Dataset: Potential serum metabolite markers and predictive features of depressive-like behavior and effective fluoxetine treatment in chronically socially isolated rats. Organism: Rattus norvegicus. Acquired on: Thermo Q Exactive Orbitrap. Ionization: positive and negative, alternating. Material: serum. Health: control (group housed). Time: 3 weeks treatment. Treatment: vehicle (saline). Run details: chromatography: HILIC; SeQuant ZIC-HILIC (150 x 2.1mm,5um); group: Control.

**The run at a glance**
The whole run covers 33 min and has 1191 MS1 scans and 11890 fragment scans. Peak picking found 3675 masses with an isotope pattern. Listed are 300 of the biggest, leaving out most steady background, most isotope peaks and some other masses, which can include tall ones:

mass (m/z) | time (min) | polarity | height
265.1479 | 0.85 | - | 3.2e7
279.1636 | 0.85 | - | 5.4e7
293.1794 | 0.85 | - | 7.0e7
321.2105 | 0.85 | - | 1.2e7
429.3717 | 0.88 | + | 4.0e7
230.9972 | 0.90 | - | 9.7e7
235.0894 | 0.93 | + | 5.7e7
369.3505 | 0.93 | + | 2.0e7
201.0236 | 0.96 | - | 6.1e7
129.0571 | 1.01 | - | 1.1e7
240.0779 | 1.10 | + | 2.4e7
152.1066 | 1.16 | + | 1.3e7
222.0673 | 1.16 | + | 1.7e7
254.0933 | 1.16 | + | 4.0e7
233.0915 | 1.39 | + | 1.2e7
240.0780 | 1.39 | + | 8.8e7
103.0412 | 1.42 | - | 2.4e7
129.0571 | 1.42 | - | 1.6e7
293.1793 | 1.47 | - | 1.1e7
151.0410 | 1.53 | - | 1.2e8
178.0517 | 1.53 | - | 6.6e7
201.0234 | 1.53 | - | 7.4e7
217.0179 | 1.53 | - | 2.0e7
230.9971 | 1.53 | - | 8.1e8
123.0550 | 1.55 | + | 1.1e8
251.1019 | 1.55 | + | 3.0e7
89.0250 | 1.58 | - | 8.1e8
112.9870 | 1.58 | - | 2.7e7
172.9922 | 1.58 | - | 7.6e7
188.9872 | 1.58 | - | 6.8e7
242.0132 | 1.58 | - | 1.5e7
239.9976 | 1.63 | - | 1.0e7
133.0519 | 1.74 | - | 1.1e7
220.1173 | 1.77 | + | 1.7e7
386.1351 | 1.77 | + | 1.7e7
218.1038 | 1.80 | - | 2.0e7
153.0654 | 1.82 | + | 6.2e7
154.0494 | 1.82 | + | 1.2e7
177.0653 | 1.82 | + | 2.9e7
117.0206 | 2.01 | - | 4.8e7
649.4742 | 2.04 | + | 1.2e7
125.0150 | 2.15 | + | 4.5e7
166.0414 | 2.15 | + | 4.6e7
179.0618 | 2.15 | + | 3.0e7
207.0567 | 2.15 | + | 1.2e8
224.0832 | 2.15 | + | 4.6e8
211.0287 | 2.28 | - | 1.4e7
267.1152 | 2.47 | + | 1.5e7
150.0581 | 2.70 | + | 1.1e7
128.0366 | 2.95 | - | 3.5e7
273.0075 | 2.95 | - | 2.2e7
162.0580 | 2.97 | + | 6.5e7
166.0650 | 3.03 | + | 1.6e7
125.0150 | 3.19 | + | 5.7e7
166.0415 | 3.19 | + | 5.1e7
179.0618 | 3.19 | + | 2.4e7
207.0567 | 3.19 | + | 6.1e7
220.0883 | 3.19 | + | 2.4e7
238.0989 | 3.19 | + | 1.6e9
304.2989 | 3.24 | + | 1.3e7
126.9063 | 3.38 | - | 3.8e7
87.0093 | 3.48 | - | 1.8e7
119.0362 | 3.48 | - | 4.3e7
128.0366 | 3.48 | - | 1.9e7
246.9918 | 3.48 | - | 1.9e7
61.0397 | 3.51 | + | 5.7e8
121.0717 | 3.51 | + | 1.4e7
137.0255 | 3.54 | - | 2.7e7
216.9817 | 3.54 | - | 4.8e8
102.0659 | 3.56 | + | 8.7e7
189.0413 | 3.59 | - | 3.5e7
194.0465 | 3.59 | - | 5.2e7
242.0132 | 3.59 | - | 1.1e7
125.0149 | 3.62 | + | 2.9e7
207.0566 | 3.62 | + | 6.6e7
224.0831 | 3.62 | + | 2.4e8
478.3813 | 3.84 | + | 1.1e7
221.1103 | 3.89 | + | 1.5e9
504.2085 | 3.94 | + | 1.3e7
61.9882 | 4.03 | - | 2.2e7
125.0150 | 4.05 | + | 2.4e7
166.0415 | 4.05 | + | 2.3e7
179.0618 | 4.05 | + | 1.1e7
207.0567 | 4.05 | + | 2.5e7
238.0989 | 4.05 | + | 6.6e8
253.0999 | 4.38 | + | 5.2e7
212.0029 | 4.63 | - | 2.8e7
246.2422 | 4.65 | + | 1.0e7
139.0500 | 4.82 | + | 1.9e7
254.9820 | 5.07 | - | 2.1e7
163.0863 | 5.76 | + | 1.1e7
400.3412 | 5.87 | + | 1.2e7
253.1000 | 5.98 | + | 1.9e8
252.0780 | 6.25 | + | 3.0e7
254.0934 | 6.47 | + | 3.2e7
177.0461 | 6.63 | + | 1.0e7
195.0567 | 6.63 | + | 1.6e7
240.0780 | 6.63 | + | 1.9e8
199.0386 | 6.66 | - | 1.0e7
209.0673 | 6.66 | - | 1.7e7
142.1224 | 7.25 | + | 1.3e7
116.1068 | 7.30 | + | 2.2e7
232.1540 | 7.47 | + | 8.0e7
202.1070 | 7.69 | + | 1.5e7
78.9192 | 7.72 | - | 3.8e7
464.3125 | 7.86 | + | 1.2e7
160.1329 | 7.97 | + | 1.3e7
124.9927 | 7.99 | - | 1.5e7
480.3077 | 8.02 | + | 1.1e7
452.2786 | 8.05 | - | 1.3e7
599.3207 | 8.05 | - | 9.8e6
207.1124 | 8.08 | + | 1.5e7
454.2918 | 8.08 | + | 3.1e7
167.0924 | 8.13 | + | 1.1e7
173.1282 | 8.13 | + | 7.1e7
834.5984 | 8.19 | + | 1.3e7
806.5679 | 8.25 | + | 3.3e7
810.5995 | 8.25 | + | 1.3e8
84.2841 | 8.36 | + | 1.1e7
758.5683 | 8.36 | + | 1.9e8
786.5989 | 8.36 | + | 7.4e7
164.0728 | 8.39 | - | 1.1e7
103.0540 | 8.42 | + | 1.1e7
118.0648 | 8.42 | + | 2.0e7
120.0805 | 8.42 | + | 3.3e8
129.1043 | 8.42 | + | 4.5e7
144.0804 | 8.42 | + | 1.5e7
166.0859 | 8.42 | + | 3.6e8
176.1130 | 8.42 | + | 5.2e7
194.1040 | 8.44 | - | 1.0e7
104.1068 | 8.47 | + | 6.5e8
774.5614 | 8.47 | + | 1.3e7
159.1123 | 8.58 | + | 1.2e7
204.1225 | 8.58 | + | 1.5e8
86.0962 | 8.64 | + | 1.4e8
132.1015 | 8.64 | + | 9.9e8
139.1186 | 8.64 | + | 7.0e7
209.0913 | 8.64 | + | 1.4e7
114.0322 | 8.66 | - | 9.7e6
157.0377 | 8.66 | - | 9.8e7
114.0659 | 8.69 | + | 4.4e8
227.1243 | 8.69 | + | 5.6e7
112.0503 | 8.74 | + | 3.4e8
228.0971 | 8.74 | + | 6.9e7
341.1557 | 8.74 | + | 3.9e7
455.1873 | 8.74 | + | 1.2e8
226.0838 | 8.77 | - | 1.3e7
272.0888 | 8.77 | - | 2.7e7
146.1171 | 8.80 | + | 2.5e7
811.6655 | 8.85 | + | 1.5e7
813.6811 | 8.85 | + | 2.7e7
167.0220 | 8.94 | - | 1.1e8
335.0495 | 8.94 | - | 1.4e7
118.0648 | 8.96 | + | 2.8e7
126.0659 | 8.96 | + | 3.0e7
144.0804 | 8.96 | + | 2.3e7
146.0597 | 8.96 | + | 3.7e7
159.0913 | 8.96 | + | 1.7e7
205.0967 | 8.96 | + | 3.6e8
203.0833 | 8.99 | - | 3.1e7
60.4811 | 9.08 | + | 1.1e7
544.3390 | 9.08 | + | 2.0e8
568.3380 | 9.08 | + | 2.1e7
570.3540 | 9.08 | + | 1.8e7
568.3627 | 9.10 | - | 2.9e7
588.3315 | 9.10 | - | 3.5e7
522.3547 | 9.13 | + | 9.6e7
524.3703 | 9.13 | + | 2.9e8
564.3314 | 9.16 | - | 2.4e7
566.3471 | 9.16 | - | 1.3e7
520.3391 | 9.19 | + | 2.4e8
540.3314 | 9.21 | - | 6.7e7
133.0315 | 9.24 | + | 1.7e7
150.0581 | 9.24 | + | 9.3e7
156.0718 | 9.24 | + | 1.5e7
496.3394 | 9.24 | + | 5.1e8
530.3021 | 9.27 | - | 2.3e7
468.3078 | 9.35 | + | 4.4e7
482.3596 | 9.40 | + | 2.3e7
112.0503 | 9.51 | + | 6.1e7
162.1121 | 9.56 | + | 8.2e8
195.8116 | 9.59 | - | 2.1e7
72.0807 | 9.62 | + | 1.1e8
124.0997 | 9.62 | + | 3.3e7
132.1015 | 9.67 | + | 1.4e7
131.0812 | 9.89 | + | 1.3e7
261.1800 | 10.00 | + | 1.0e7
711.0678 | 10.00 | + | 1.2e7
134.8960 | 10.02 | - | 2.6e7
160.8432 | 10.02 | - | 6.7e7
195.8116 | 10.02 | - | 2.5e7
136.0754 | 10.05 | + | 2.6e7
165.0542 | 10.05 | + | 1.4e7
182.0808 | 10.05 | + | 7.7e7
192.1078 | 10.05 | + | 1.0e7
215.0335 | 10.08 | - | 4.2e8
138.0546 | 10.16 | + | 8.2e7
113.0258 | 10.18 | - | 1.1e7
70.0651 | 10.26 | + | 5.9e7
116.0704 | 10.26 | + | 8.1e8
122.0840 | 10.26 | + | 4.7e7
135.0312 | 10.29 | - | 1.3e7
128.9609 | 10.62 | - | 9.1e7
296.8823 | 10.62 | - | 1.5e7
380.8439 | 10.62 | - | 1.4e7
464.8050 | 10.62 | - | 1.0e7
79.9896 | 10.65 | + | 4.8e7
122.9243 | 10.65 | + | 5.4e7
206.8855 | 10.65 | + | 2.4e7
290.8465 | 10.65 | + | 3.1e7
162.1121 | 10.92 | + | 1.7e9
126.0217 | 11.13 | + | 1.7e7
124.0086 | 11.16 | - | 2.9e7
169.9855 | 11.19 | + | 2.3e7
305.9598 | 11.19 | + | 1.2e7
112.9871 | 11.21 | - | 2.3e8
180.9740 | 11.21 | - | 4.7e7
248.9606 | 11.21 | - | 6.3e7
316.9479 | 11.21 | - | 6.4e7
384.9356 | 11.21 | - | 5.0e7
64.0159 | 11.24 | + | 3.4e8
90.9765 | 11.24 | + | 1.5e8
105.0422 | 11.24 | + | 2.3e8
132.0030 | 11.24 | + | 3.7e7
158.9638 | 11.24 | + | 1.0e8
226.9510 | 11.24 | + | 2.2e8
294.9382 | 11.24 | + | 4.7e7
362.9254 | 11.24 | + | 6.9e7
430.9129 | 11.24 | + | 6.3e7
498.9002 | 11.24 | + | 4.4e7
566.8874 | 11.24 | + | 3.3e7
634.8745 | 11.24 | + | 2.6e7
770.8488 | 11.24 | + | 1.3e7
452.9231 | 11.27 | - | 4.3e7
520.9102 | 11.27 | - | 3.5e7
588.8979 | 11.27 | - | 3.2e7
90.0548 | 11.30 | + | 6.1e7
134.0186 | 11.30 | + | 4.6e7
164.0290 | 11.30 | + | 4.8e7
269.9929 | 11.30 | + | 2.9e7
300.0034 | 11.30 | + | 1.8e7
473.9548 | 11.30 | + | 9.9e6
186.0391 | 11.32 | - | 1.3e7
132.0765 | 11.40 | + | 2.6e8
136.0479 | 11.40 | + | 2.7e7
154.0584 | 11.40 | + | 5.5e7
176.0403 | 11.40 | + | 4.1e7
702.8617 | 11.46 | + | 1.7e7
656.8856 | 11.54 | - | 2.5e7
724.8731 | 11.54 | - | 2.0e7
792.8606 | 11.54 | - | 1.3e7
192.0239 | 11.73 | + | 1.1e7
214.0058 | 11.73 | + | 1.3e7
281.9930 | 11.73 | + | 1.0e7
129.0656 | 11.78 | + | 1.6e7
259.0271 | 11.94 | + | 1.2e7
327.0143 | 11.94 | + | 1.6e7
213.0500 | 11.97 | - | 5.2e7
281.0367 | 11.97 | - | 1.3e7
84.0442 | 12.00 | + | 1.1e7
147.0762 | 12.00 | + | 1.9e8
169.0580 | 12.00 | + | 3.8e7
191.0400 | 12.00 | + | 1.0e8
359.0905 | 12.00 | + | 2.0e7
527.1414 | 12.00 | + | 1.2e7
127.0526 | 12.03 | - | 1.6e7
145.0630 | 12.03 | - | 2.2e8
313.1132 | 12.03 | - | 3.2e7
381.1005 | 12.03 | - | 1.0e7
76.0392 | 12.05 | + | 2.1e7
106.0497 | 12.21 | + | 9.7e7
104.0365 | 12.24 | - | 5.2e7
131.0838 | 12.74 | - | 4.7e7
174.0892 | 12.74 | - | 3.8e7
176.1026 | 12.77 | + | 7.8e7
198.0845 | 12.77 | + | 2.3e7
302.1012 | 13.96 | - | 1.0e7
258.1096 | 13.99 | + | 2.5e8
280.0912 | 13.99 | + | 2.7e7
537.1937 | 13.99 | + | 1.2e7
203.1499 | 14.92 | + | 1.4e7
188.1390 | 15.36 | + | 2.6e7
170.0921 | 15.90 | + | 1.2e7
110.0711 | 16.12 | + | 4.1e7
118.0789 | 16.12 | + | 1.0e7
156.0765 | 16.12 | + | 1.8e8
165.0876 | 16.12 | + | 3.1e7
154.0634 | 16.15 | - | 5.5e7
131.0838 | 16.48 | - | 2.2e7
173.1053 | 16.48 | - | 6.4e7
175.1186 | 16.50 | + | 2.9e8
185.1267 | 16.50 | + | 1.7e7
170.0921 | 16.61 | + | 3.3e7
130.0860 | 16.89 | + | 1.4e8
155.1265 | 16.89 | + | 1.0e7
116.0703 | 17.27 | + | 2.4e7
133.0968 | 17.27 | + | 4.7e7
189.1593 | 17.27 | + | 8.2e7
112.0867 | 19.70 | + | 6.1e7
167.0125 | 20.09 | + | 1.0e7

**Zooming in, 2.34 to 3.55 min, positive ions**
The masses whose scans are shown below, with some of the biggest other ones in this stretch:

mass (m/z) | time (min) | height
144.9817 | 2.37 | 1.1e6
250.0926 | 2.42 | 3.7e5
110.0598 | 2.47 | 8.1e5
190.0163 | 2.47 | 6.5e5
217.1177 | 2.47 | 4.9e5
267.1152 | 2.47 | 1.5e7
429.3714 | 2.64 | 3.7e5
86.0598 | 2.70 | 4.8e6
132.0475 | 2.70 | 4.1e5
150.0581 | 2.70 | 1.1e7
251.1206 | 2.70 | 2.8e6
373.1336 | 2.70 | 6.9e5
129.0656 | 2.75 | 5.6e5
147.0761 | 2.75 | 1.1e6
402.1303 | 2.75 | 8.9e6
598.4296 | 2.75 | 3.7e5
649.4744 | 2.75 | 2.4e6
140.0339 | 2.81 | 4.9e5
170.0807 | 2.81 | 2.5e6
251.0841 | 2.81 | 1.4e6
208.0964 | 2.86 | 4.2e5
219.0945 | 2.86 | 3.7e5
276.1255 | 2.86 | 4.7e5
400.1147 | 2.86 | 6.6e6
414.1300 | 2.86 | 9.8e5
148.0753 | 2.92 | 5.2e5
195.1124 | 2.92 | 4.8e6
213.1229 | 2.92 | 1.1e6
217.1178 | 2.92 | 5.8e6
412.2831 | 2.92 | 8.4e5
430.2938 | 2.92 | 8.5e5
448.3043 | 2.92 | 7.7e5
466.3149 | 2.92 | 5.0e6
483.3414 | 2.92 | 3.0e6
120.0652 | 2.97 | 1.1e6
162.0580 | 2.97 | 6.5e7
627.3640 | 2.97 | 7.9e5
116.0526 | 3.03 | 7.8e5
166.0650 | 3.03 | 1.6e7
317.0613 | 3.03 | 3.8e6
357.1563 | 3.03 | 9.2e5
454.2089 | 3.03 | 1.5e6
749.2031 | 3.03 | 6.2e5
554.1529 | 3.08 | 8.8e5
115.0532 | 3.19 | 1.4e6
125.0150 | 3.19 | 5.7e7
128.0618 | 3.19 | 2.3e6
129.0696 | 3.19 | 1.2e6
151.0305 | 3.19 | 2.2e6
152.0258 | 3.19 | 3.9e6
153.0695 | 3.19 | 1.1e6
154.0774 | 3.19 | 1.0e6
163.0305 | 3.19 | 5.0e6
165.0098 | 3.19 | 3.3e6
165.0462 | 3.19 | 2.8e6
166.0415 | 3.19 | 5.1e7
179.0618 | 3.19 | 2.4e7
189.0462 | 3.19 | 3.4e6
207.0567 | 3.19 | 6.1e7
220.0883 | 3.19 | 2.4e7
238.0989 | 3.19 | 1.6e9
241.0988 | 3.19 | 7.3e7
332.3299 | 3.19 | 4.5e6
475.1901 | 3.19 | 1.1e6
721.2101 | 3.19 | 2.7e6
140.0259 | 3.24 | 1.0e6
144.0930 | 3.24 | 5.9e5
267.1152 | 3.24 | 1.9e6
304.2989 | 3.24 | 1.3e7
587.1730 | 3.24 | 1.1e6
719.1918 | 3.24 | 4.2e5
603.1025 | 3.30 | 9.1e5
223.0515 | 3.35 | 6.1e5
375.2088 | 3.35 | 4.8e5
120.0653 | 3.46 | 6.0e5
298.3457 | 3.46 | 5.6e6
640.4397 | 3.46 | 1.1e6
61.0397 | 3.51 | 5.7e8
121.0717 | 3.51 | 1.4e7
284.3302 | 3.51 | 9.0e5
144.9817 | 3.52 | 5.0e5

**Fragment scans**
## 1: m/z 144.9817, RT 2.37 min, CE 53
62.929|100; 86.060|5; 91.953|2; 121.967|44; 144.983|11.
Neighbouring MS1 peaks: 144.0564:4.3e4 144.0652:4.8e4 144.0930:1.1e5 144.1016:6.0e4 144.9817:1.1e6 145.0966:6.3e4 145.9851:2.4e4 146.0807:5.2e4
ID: Reads as inorganic or metal-containing ion.

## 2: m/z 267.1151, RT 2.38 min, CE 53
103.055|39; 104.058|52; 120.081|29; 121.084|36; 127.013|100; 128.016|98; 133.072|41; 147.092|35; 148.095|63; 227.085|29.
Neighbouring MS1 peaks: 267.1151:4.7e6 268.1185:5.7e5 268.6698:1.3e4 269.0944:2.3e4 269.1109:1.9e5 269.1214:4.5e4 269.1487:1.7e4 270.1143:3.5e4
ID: No annotation.

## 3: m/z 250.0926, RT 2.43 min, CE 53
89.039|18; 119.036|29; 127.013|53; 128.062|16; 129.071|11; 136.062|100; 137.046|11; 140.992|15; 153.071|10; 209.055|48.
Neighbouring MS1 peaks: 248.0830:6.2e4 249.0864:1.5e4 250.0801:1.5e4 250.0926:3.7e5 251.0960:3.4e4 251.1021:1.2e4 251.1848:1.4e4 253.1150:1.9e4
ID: Ion C10H12N5O3+, likely [M+H]+ of C10H11N5O3; structure open. Likely class: Imidazopyrimidines.
Ranked candidates for C10H11N5O3 [M+H]+: Nc1ncnc2c1ncn2C1C=C(O)C(CO)O1 (in silico): 13% | Nc1ncnc2c1ncn2C1OC(CO)C=C1O: 11% | Nc1ncnc2c1ncn2C1OC(CO)C2OC21: 7% | not listed: 69%
Assigned peaks: 89.039 C7H5+ (loss of C3H7N5O3) | 119.036 C5H3N4+ (loss of C5H9NO3) | 136.062 C5H6N5+ (loss of C5H6O3) | 137.046 C5H5N4O+ (loss of C5H7NO2) | 209.055 C7H7N5O3+•

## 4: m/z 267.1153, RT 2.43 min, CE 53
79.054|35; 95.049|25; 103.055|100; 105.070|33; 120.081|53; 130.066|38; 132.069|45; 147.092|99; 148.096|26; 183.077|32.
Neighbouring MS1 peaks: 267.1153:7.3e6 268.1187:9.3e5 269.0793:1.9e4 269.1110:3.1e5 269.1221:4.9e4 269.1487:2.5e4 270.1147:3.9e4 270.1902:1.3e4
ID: Best ion formula, uncertain: C13H19N2O2S+.
Ranked candidates for C13H18N2O2S [M+H]+: COCCC(=O)SC(N)=Nc1c(C)cccc1C: 8% | COC(=O)CCSC(N)=Nc1c(C)cccc1C (in silico): 7% | not listed: 85%
Assigned peaks: 79.054 C6H7+ (loss of C7H12N2O2S) | 95.049 C6H7O+ (loss of C7H12N2OS) | 103.055 C8H7+ (loss of C5H12N2O2S) | 105.070 C8H9+ (loss of C5H10N2O2S) | 120.081 C8H10N+ (loss of C5H9NO2S) | 130.066 C9H8N+ (loss of C4H11NO2S) | 132.069 C8H8N2+• | 147.092 C9H11N2+ (loss of C4H8O2S)

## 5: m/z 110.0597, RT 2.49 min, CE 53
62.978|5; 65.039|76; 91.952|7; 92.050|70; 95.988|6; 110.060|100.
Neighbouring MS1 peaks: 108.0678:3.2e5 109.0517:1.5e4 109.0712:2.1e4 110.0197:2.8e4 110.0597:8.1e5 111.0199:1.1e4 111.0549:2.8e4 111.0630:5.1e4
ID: The ion is C6H8NO+.
Assigned peaks: 65.039 C5H5+ (loss of CH3NO) | 92.050 C6H6N+ (loss of H2O) | 110.060 C6H8NO+ precursor

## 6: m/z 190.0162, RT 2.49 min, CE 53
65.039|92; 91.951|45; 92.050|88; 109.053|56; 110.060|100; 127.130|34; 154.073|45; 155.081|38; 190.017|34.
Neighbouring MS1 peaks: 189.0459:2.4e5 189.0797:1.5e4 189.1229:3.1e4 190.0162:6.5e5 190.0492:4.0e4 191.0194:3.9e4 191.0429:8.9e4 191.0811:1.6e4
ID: Ion C6H8NO4S+, likely [M+H]+ of C6H7NO4S; structure open.
Ranked candidates for C6H7NO4S [M+H]+: 2-Aminophenyl sulfate, Nc1ccccc1OS(=O)(=O)O: 15% | 4-aminophenyl hydrogen sulfate, Nc1ccc(OS(=O)(=O)O)cc1: 5% | not listed: 80%
Assigned peaks: 65.039 C5H5+ (loss of CH3NO4S) | 92.050 C6H6N+ (loss of H2O4S) | 109.053 C6H7NO+• | 110.060 C6H8NO+ (loss of SO3) | 190.017 C6H8NO4S+ precursor

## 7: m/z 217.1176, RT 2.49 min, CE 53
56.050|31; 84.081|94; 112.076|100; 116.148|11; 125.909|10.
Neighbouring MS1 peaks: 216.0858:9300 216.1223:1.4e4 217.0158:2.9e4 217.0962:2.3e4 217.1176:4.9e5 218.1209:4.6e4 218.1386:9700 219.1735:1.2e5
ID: The ion is C9H17N2O4+.
Assigned peaks: 56.050 C3H6N+ (loss of C6H11NO4) | 84.081 C5H10N+ (loss of C4H7NO4) | 112.076 C6H10NO+ (loss of C3H7NO3)

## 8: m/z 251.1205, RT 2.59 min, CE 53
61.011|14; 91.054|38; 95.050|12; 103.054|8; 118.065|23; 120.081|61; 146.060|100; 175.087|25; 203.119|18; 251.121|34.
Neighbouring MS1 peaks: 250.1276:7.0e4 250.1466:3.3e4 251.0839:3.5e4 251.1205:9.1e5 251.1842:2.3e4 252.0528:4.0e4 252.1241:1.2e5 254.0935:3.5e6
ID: The ion is C13H19N2OS+.
Assigned peaks: 61.011 C2H5S+ (loss of C11H14N2O) | 91.054 C7H7+ (loss of C6H12N2OS) | 95.050 C6H7O+ (loss of C7H12N2S) | 103.054 C8H7+ (loss of C5H12N2OS) | 118.065 C8H8N+ (loss of C5H11NOS) | 120.081 C8H10N+ (loss of C5H9NOS) | 146.060 C9H8NO+ (loss of C4H11NS) | 175.087 C10H11N2O+ (loss of C3H8S) | 203.119 C12H15N2O+ (loss of CH4S) | 251.121 C13H19N2OS+ precursor

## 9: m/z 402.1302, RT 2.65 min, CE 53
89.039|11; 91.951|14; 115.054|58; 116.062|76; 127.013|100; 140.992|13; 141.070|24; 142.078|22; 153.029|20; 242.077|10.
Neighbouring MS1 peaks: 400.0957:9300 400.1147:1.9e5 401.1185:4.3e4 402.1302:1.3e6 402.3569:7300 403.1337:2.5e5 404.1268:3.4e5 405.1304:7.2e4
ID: Unknown.

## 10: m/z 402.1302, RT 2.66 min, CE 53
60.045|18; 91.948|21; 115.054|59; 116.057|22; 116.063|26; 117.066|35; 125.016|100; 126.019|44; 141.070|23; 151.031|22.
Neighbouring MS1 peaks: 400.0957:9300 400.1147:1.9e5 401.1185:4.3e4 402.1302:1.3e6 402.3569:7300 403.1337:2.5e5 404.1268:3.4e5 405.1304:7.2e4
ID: No annotation.

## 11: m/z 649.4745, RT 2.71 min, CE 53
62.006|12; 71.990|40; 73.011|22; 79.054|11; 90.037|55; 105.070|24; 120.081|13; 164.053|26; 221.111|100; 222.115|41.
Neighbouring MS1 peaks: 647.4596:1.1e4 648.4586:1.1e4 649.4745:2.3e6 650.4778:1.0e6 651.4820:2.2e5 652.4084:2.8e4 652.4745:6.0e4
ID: No annotation.

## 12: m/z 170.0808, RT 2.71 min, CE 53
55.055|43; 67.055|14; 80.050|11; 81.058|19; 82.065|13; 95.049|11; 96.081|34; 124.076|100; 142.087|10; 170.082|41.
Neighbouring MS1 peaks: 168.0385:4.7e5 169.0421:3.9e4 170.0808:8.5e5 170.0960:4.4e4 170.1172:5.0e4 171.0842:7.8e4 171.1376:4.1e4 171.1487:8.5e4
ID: The ion is C8H12NO3+.
Assigned peaks: 55.055 C4H7+ (loss of C4H5NO3) | 67.055 C5H7+ (loss of C3H5NO3) | 80.050 C5H6N+ (loss of C3H6O3) | 82.065 C5H8N+ (loss of C3H4O3) | 95.049 C6H7O+ (loss of C2H5NO2) | 96.081 C6H10N+ (loss of C2H2O3) | 124.076 C7H10NO+ (loss of CH2O2) | 142.087 C7H12NO2+ (loss of CO) | 170.082 C8H12NO3+ precursor

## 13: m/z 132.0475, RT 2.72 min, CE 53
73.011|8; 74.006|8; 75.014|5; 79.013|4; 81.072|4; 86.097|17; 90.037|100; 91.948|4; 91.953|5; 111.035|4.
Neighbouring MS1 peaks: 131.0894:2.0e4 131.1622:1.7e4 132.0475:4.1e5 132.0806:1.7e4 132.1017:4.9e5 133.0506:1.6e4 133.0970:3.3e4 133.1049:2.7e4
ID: The ion is C5H10NOS+.
Ranked candidates for C5H9NOS [M+H]+: N-(2-methylsulfanylethenyl)acetamide, CSC=CNC(C)=O: 35% | not listed: 65%
Assigned peaks: 73.011 C3H5S+ (loss of C2H5NO) | 74.006 C2H4NS+ (loss of C3H6O) | 90.037 C3H8NS+ (loss of C2H2O)

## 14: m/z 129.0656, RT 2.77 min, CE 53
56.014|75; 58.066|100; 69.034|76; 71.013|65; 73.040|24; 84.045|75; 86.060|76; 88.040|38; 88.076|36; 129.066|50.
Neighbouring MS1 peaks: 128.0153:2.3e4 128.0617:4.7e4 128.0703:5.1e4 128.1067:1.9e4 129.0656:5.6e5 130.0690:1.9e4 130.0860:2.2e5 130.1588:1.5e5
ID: Tentative: 5,6-dihydro thymine (C5H8N2O2, [M+H]+), CC1CNC(=O)NC1=O, or a close isomer.
Assigned peaks: 56.014 C2H2NO+ (loss of C3H7NO) | 58.066 C3H8N+ (loss of C2HNO2) | 69.034 C4H5O+ (loss of CH4N2O) | 73.040 C2H5N2O+ (loss of C3H4O) | 84.045 C4H6NO+ (loss of CH3NO) | 86.060 C4H8NO+ (loss of HNCO) | 129.066 C5H9N2O2+ precursor

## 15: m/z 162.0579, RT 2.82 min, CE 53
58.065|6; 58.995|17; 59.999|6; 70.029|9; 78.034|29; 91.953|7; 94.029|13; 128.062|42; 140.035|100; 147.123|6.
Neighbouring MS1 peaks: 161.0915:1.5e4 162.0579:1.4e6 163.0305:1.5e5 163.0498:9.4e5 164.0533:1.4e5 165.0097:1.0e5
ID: The ion is C6H12NO2S+. This scan alone may not settle the call. Some main peaks are unassigned, so the spectrum may be mixed.

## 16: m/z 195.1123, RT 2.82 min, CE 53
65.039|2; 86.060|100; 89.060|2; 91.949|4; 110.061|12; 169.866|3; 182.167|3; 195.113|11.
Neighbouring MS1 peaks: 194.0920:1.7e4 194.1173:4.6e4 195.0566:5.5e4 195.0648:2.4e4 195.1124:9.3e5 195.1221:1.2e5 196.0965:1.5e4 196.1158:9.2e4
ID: The ion is C10H15N2O2+.
Assigned peaks: 86.060 C4H8NO+ (loss of C6H7NO) | 110.061 C6H8NO+ (loss of C4H7NO) | 195.113 C10H15N2O2+ precursor

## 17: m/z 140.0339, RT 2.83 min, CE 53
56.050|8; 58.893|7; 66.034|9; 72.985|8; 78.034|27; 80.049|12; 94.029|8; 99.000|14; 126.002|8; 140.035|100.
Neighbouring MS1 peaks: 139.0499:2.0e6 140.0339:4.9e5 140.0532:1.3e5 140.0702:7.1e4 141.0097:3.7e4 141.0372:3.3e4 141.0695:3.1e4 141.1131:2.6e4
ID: Ion C6H6NO3+, likely [M+H]+ of C6H5NO3; structure open.
Ranked candidates for C6H5NO3 [M+H]+: 3-hydroxypicolinic acid, O=C(O)c1ncccc1O: 30% | 2-oxo-1H-pyridine-3-carboxylic acid, O=C(O)c1ccc[nH]c1=O: 9% | not listed: 61%
Assigned peaks: 56.050 C3H6N+ (loss of C3O3) | 66.034 C4H4N+ (loss of C2H2O3) | 78.034 C5H4N+ (loss of CH2O3) | 94.029 C5H4NO+ (loss of CH2O2) | 140.035 C6H6NO3+ precursor

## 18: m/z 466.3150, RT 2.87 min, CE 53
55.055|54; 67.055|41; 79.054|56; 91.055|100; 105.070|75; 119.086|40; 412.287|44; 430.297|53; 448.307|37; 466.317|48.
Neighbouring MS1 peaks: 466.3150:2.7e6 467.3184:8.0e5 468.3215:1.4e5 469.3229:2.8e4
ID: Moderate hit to glycocholic acid, CC(CCC(=O)NCC(=O)O)C1CCC2C3C(O)CC4CC(O)CCC4(C)C3CC(O)C12C; C26H43NO6 as [M+H]+. The formula is firmer than the structure.
Assigned peaks: 55.055 C4H7+ | 67.055 C5H7+ | 79.054 C6H7+ | 91.055 C7H7+ | 105.070 C8H9+ | 119.086 C9H11+ | 466.317 C26H44NO6+ precursor

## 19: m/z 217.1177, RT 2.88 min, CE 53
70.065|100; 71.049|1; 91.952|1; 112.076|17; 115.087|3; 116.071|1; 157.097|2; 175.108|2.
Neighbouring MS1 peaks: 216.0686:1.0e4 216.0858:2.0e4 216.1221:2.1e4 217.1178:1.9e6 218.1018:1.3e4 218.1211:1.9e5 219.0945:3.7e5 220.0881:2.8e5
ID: Level 3: C9H16N2O4 | [M+H]+ | 2,5-Bis(acetylamino)pentanoic acid or isomer | CC(=O)NCCCC(NC(C)=O)C(=O)O.
Assigned peaks: 70.065 C4H8N+ (loss of C5H9NO4) | 112.076 C6H10NO+ (loss of C3H7NO3) | 115.087 C5H11N2O+ (loss of C4H6O3) | 116.071 C5H10NO2+ (loss of C4H7NO2) | 157.097 C7H13N2O2+ (loss of C2H4O2) | 175.108 C7H15N2O3+ (loss of C2H2O)

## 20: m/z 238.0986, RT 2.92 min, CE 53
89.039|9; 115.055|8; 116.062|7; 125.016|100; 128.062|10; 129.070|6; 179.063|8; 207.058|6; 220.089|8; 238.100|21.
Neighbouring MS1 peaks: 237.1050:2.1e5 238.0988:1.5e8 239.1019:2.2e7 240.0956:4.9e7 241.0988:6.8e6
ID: [M+H]+, C13H16ClNO, CNC1(c2ccccc2Cl)CCCCC1=O, Ketamine [level 2].
Assigned peaks: 89.039 C7H5+ (loss of C6H12ClNO) | 115.055 C9H7+ (loss of C4H10ClNO) | 125.016 C7H6Cl+ chlorobenzyl | 128.062 C10H8+• | 129.070 C10H9+ (loss of C3H8ClNO) | 238.100 C13H17ClNO+ precursor

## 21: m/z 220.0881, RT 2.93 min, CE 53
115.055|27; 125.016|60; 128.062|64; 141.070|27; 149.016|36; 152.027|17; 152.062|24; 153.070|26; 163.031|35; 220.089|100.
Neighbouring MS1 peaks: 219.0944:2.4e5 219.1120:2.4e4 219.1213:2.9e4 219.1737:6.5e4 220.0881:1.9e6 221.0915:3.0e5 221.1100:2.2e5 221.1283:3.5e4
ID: Elutes with scan 20, and the two masses fit one molecule, C13H16ClNO, as [M+H]+ there and [M+H-H2O]+ here. [M+H-H2O]+ of C13H16ClNO, probably Ketamine, CNC1(c2ccccc2Cl)CCCCC1=O.
Ranked candidates for C13H16ClNO [M+H-H2O]+: Ketamine, CNC1(c2ccccc2Cl)CCCCC1=O: 73% | 1-(2-chlorophenyl)-2-methyliminocyclohexan-1-ol, CN=C1CCCCC1(O)c1ccccc1Cl: 4% | not listed: 23%
Assigned peaks: 115.055 C9H7+ (loss of C4H8ClN) | 125.016 C7H6Cl+ chlorobenzyl | 128.062 C10H8+• | 141.070 C11H9+ (loss of C2H6ClN) | 149.016 C9H6Cl+ (loss of C4H9N) | 152.027 C8H7ClN+ (loss of C5H8) | 163.031 C10H8Cl+ (loss of C3H7N) | 220.089 C13H15ClN+ precursor

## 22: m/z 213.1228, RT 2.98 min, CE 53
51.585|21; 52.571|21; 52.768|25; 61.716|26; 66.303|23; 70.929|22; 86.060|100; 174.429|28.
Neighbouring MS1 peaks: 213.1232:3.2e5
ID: Best ion formula, uncertain: C10H17N2O3+. This scan alone may not settle the call. Some main peaks are unassigned, so the spectrum may be mixed.

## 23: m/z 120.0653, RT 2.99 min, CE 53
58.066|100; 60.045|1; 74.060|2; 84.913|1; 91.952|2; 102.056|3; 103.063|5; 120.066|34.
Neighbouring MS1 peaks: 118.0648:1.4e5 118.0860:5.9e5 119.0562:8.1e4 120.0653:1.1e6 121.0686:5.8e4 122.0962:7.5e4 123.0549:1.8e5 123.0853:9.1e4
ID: The ion is C4H10NO3+.
Ranked candidates for C4H9NO3 [M+H]+: 2-hydroxy-N,N-dimethyl-2-oxoethanamine oxide, C[N+](C)([O-])CC(=O)O (in silico): 7% | 2-[hydroxy(methyl)amino]propanoic acid, CC(C(=O)O)N(C)O (in silico): 4% | not listed: 89%
Assigned peaks: 58.066 C3H8N+ (loss of CH2O3) | 120.066 C4H10NO3+ precursor

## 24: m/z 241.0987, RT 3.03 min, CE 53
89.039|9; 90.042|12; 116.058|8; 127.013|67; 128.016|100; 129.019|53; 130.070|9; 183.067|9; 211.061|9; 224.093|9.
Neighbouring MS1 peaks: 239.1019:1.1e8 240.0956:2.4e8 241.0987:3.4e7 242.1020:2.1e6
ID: Best ion formula, uncertain: C11H15N2O4+. What was isolated is the M+2 isotope of that ion.

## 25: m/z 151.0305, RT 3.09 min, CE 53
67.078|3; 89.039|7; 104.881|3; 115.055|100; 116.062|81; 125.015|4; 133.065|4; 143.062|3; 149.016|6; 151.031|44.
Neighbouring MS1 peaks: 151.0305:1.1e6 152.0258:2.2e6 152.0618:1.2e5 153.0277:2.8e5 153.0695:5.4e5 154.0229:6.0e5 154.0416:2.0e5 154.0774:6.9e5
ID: The ion is C9H8Cl+.
Assigned peaks: 89.039 C7H5+ (loss of C2H3Cl) | 115.055 C9H7+ (loss of HCl) | 116.062 C9H8+• | 151.031 C9H8Cl+ precursor

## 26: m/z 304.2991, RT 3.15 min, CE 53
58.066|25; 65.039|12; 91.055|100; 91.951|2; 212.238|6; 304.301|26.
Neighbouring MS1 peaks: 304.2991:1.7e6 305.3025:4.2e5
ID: The ion is C21H38N+. Likely class: Benzene and substituted derivatives.
Assigned peaks: 58.066 C3H8N+ | 65.039 C5H5+ | 91.055 C7H7+ | 212.238 C14H30N+ (loss of C7H8) | 304.301 C21H38N+ precursor

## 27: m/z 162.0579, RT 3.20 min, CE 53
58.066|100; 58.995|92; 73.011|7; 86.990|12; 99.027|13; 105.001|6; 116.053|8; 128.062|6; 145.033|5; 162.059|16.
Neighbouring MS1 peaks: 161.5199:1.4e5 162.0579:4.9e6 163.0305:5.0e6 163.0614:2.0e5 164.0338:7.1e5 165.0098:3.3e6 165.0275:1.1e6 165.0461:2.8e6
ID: Ion C6H12NO2S+, likely [M+H]+ of C6H11NO2S; structure open. Likely class: Carboxylic acids and derivatives.
Ranked candidates for C6H11NO2S [M+H]+: CC1(C)NC(C(=O)O)CS1: 29% | 2-ethyl-1,3-thiazolidine-4-carboxylic acid, CCC1NC(C(=O)O)CS1: 24% | 6-methylthiomorpholine-3-carboxylic acid, CC1CNC(C(=O)O)CS1: 4% | not listed: 43%
Assigned peaks: 58.066 C3H8N+ (loss of C3H4O2S) | 58.995 C2H3S+ (loss of C4H9NO2) | 73.011 C3H5S+ (loss of C3H7NO2) | 86.990 C3H3OS+ (loss of C3H9NO) | 99.027 C5H7S+ (loss of CH5NO2) | 105.001 C3H5O2S+ (loss of C3H7N) | 116.053 C5H10NS+ (loss of CH2O2) | 145.033 C6H9O2S+ (loss of NH3) | 162.059 C6H12NO2S+ precursor

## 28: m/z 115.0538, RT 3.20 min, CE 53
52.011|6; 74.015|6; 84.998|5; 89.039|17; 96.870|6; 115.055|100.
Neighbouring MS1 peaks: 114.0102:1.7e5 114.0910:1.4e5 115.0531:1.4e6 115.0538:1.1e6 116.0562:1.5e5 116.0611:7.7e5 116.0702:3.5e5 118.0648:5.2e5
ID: Best ion formula, uncertain: C9H7+. This scan alone may not settle the call.
Assigned peaks: 89.039 C7H5+ (loss of C2H2) | 115.055 C9H7+ precursor

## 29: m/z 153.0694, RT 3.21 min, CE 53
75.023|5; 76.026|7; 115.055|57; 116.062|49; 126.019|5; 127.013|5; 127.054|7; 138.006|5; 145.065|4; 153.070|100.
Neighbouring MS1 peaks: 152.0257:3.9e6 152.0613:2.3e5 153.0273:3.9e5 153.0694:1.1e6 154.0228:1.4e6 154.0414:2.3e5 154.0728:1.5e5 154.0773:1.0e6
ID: The ion is C12H9+.
Assigned peaks: 115.055 C9H7+ (loss of C3H2) | 127.054 C10H7+ (loss of C2H2) | 153.070 C12H9+ precursor

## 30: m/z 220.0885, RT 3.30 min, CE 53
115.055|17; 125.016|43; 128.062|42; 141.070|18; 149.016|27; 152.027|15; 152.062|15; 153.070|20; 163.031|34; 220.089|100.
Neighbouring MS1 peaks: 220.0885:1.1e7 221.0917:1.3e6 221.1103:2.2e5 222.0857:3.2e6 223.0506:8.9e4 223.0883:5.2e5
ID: This mass peaks at the same time as that of scan 20, and together they fit one molecule, C13H16ClNO, as [M+H]+ there and [M+H-H2O]+ here. That would make the ion C13H15ClN+.
Assigned peaks: 115.055 C9H7+ (loss of C4H8ClN) | 125.016 C7H6Cl+ (loss of C6H9N) | 128.062 C10H8+• | 141.070 C11H9+ (loss of C2H6ClN) | 149.016 C9H6Cl+ (loss of C4H9N) | 152.027 C8H7ClN+ (loss of C5H8) | 163.031 C10H8Cl+ (loss of C3H7N) | 220.089 C13H15ClN+ precursor

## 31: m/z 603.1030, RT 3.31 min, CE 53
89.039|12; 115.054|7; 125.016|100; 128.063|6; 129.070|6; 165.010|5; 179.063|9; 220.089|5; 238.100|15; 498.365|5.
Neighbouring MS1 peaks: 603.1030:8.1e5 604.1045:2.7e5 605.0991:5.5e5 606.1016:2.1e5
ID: Unknown.

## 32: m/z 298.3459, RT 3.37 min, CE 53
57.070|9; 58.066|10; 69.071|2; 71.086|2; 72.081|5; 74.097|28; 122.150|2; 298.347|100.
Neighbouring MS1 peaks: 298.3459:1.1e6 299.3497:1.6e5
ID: The ion is C20H44N+. Likely class: Organonitrogen compounds.
Assigned peaks: 57.070 C4H9+ | 58.066 C3H8N+ | 69.071 C5H9+ | 71.086 C5H11+ | 72.081 C4H10N+ | 74.097 C4H12N+ | 298.347 C20H44N+ precursor

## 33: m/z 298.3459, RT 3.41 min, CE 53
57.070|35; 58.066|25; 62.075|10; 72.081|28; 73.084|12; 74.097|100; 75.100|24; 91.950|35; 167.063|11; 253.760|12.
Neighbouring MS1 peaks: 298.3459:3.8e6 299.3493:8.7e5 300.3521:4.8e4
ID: Tentatively Ethyl-hexadecyl-dimethylammonium, CCCCCCCCCCCCCCCC[N+](C)(C)CC or a related isomer (C20H44N, [M]+).
Assigned peaks: 57.070 C4H9+ | 58.066 C3H8N+ | 72.081 C4H10N+ | 74.097 C4H12N+

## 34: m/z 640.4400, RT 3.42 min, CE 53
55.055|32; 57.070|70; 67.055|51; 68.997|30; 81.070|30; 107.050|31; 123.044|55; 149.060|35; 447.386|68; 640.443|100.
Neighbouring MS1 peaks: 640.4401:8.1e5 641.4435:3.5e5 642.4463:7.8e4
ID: Ion C35H62NO9+, likely [M+NH4]+ of C35H58O9; structure open.
Ranked candidates for C35H58O9 [M+NH4]+: CCCCCCCCCCCCCCCCCCCCCC(=O)Cc1cc(O)cc(OC2OC(C(=O)O)C(O)C(O)C2O)c1 (in silico): 22% | not listed: 78%
Assigned peaks: 55.055 C4H7+ | 57.070 C4H9+ | 67.055 C5H7+ | 68.997 C3HO2+ | 81.070 C6H9+ | 107.050 C7H7O+ | 123.044 C7H7O2+ | 149.060 C9H9O2+ | 447.386 C29H51O3+ (loss of C6H11NO6) | 640.443 C35H62NO9+ precursor

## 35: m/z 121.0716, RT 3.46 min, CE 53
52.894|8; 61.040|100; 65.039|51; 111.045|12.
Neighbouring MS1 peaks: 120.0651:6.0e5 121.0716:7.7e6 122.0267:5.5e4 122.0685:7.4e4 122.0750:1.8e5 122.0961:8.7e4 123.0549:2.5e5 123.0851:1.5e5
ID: The ion is C2H9N4O2+.

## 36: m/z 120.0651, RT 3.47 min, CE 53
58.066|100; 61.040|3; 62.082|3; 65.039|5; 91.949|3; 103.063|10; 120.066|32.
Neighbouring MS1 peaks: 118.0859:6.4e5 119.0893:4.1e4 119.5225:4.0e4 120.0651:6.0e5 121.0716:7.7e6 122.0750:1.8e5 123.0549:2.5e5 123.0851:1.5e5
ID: The ion is C4H10NO3+. Likely class: Carboxylic acids and derivatives.
Ranked candidates for C4H9NO3 [M+H]+: 2-hydroxy-N,N-dimethyl-2-oxoethanamine oxide, C[N+](C)([O-])CC(=O)O (in silico): 7% | 2-[hydroxy(methyl)amino]propanoic acid, CC(C(=O)O)N(C)O (in silico): 4% | not listed: 89%
Assigned peaks: 58.066 C3H8N+ (loss of CH2O3) | 120.066 C4H10NO3+ precursor

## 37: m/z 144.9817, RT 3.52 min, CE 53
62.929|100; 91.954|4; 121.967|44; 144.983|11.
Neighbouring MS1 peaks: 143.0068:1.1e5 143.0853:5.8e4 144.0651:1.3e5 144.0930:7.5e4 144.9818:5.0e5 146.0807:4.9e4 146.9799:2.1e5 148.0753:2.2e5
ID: Reads as inorganic or metal-containing ion. This scan alone may not settle the call.

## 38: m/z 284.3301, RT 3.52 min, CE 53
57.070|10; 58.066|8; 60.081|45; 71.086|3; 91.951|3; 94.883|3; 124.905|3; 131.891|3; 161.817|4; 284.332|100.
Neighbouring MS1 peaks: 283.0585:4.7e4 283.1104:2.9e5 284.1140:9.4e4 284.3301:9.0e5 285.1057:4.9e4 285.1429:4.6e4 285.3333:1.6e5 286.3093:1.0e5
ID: Ion C19H42N+, likely [M]+ of C19H42N; structure open.
Ranked candidates for C19H42N [M]+: cetrimonium, CCCCCCCCCCCCCCCC[N+](C)(C)C: 17% | not listed: 83%
Assigned peaks: 57.070 C4H9+ | 58.066 C3H8N+ | 60.081 C3H10N+ | 71.086 C5H11+ | 284.332 C19H42N+ precursor

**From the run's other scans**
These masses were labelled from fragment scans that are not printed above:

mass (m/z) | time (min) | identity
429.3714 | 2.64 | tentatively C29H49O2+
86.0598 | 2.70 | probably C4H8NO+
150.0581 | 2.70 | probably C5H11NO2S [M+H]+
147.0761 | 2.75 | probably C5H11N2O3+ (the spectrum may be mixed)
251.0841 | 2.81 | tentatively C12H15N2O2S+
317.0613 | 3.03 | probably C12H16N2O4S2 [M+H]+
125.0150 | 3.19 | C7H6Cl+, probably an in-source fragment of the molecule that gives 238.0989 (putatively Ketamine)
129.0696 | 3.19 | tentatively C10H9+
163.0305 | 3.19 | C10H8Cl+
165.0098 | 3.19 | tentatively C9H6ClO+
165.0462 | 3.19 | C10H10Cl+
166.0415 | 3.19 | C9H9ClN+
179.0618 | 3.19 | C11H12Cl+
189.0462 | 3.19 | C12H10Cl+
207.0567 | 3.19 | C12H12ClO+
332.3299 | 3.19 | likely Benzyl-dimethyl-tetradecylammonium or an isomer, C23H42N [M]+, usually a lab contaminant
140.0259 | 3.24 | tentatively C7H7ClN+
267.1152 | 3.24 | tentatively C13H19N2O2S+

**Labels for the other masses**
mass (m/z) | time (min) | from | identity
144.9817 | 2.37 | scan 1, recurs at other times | probably an inorganic or metal-containing ion (perhaps background, or a peak's tail)
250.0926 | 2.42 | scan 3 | probably C10H11N5O3 [M+H]+
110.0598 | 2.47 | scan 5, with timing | C6H8NO+, probably an in-source fragment of the molecule that gives 190.0163 (C6H7NO4S)
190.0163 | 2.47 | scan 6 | probably C6H7NO4S [M+H]+
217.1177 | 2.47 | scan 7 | C9H17N2O4+
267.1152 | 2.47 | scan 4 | tentatively C13H19N2O2S+
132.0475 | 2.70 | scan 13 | C5H10NOS+
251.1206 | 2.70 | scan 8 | C13H19N2OS+
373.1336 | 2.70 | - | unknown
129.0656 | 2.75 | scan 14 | tentatively 5,6-dihydro thymine or an isomer, C5H8N2O2 [M+H]+
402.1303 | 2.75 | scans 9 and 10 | unknown
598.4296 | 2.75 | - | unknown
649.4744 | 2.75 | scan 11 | unknown
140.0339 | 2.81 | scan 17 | probably C6H5NO3 [M+H]+
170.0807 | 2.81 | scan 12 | C8H12NO3+
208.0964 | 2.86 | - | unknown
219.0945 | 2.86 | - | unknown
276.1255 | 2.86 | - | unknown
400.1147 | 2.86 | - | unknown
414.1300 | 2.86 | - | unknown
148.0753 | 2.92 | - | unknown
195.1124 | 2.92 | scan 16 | C10H15N2O2+
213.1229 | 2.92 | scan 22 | tentatively C10H17N2O3+ (the spectrum may be mixed)
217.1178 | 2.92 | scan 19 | tentatively 2,5-Bis(acetylamino)pentanoic acid or an isomer, C9H16N2O4 [M+H]+
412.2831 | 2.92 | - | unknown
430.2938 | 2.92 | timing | probably [M+H-2H2O]+ of the molecule that gives 466.3149 (tentatively glycocholic acid or an isomer)
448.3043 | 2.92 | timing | probably [M+H-H2O]+ of the molecule that gives 466.3149 (tentatively glycocholic acid or an isomer)
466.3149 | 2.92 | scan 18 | tentatively glycocholic acid or an isomer, C26H43NO6 [M+H]+
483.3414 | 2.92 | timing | probably [M+NH4]+ of the molecule that gives 466.3149 (tentatively glycocholic acid or an isomer)
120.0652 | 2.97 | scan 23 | C4H10NO3+
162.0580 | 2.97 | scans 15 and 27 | probably C6H11NO2S [M+H]+
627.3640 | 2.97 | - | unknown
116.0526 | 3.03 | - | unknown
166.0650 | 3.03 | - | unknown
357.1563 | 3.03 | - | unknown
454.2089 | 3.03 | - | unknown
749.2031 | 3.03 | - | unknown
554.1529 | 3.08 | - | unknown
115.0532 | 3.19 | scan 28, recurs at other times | tentatively C9H7+ (perhaps background, or a peak's tail)
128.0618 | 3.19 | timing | probably an in-source fragment of the molecule that gives 238.0989 (putatively Ketamine)
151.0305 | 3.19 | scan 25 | C9H8Cl+
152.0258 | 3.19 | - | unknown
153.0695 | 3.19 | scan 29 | C12H9+
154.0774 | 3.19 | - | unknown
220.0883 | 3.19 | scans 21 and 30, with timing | probably [M+H-H2O]+ of the molecule that gives 238.0989 (putatively Ketamine)
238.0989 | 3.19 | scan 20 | putatively Ketamine, C13H16ClNO [M+H]+
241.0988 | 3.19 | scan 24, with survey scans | probably an isotope peak of 238.0989
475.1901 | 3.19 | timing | probably [2M+H]+ of the molecule that gives 238.0989 (putatively Ketamine)
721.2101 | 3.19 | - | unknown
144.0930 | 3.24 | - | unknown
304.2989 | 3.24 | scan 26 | C21H38N+
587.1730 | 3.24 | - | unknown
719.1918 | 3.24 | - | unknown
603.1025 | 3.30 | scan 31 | unknown
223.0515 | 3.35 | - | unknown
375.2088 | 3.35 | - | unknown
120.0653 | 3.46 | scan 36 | C4H10NO3+
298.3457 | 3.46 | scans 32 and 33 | tentatively Ethyl-hexadecyl-dimethylammonium or an isomer, C20H44N [M]+, usually a lab contaminant
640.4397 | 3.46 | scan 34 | probably C35H58O9 [M+NH4]+
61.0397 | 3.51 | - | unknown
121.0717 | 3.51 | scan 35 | C2H9N4O2+
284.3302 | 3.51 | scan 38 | probably C19H42N [M]+
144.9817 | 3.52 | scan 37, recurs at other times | probably an inorganic or metal-containing ion (perhaps background, or a peak's tail)

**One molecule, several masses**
- At 2.47 min, 2 masses probably come from one molecule, C6H7NO4S: 190.0163 [M+H]+ and 110.0598 fragment.
- At 2.92 min, 4 masses probably come from one molecule, tentatively glycocholic acid or an isomer (C26H43NO6): 466.3149 [M+H]+, 483.3414 [M+NH4]+, 448.3043 [M+H-H2O]+ and 430.2938 [M+H-2H2O]+.
- At 3.19 min, 5 masses probably come from one molecule, putatively Ketamine (C13H16ClNO): 238.0989 [M+H]+, 220.0883 [M+H-H2O]+, 475.1901 [2M+H]+, 125.0150 fragment and 128.0618 fragment.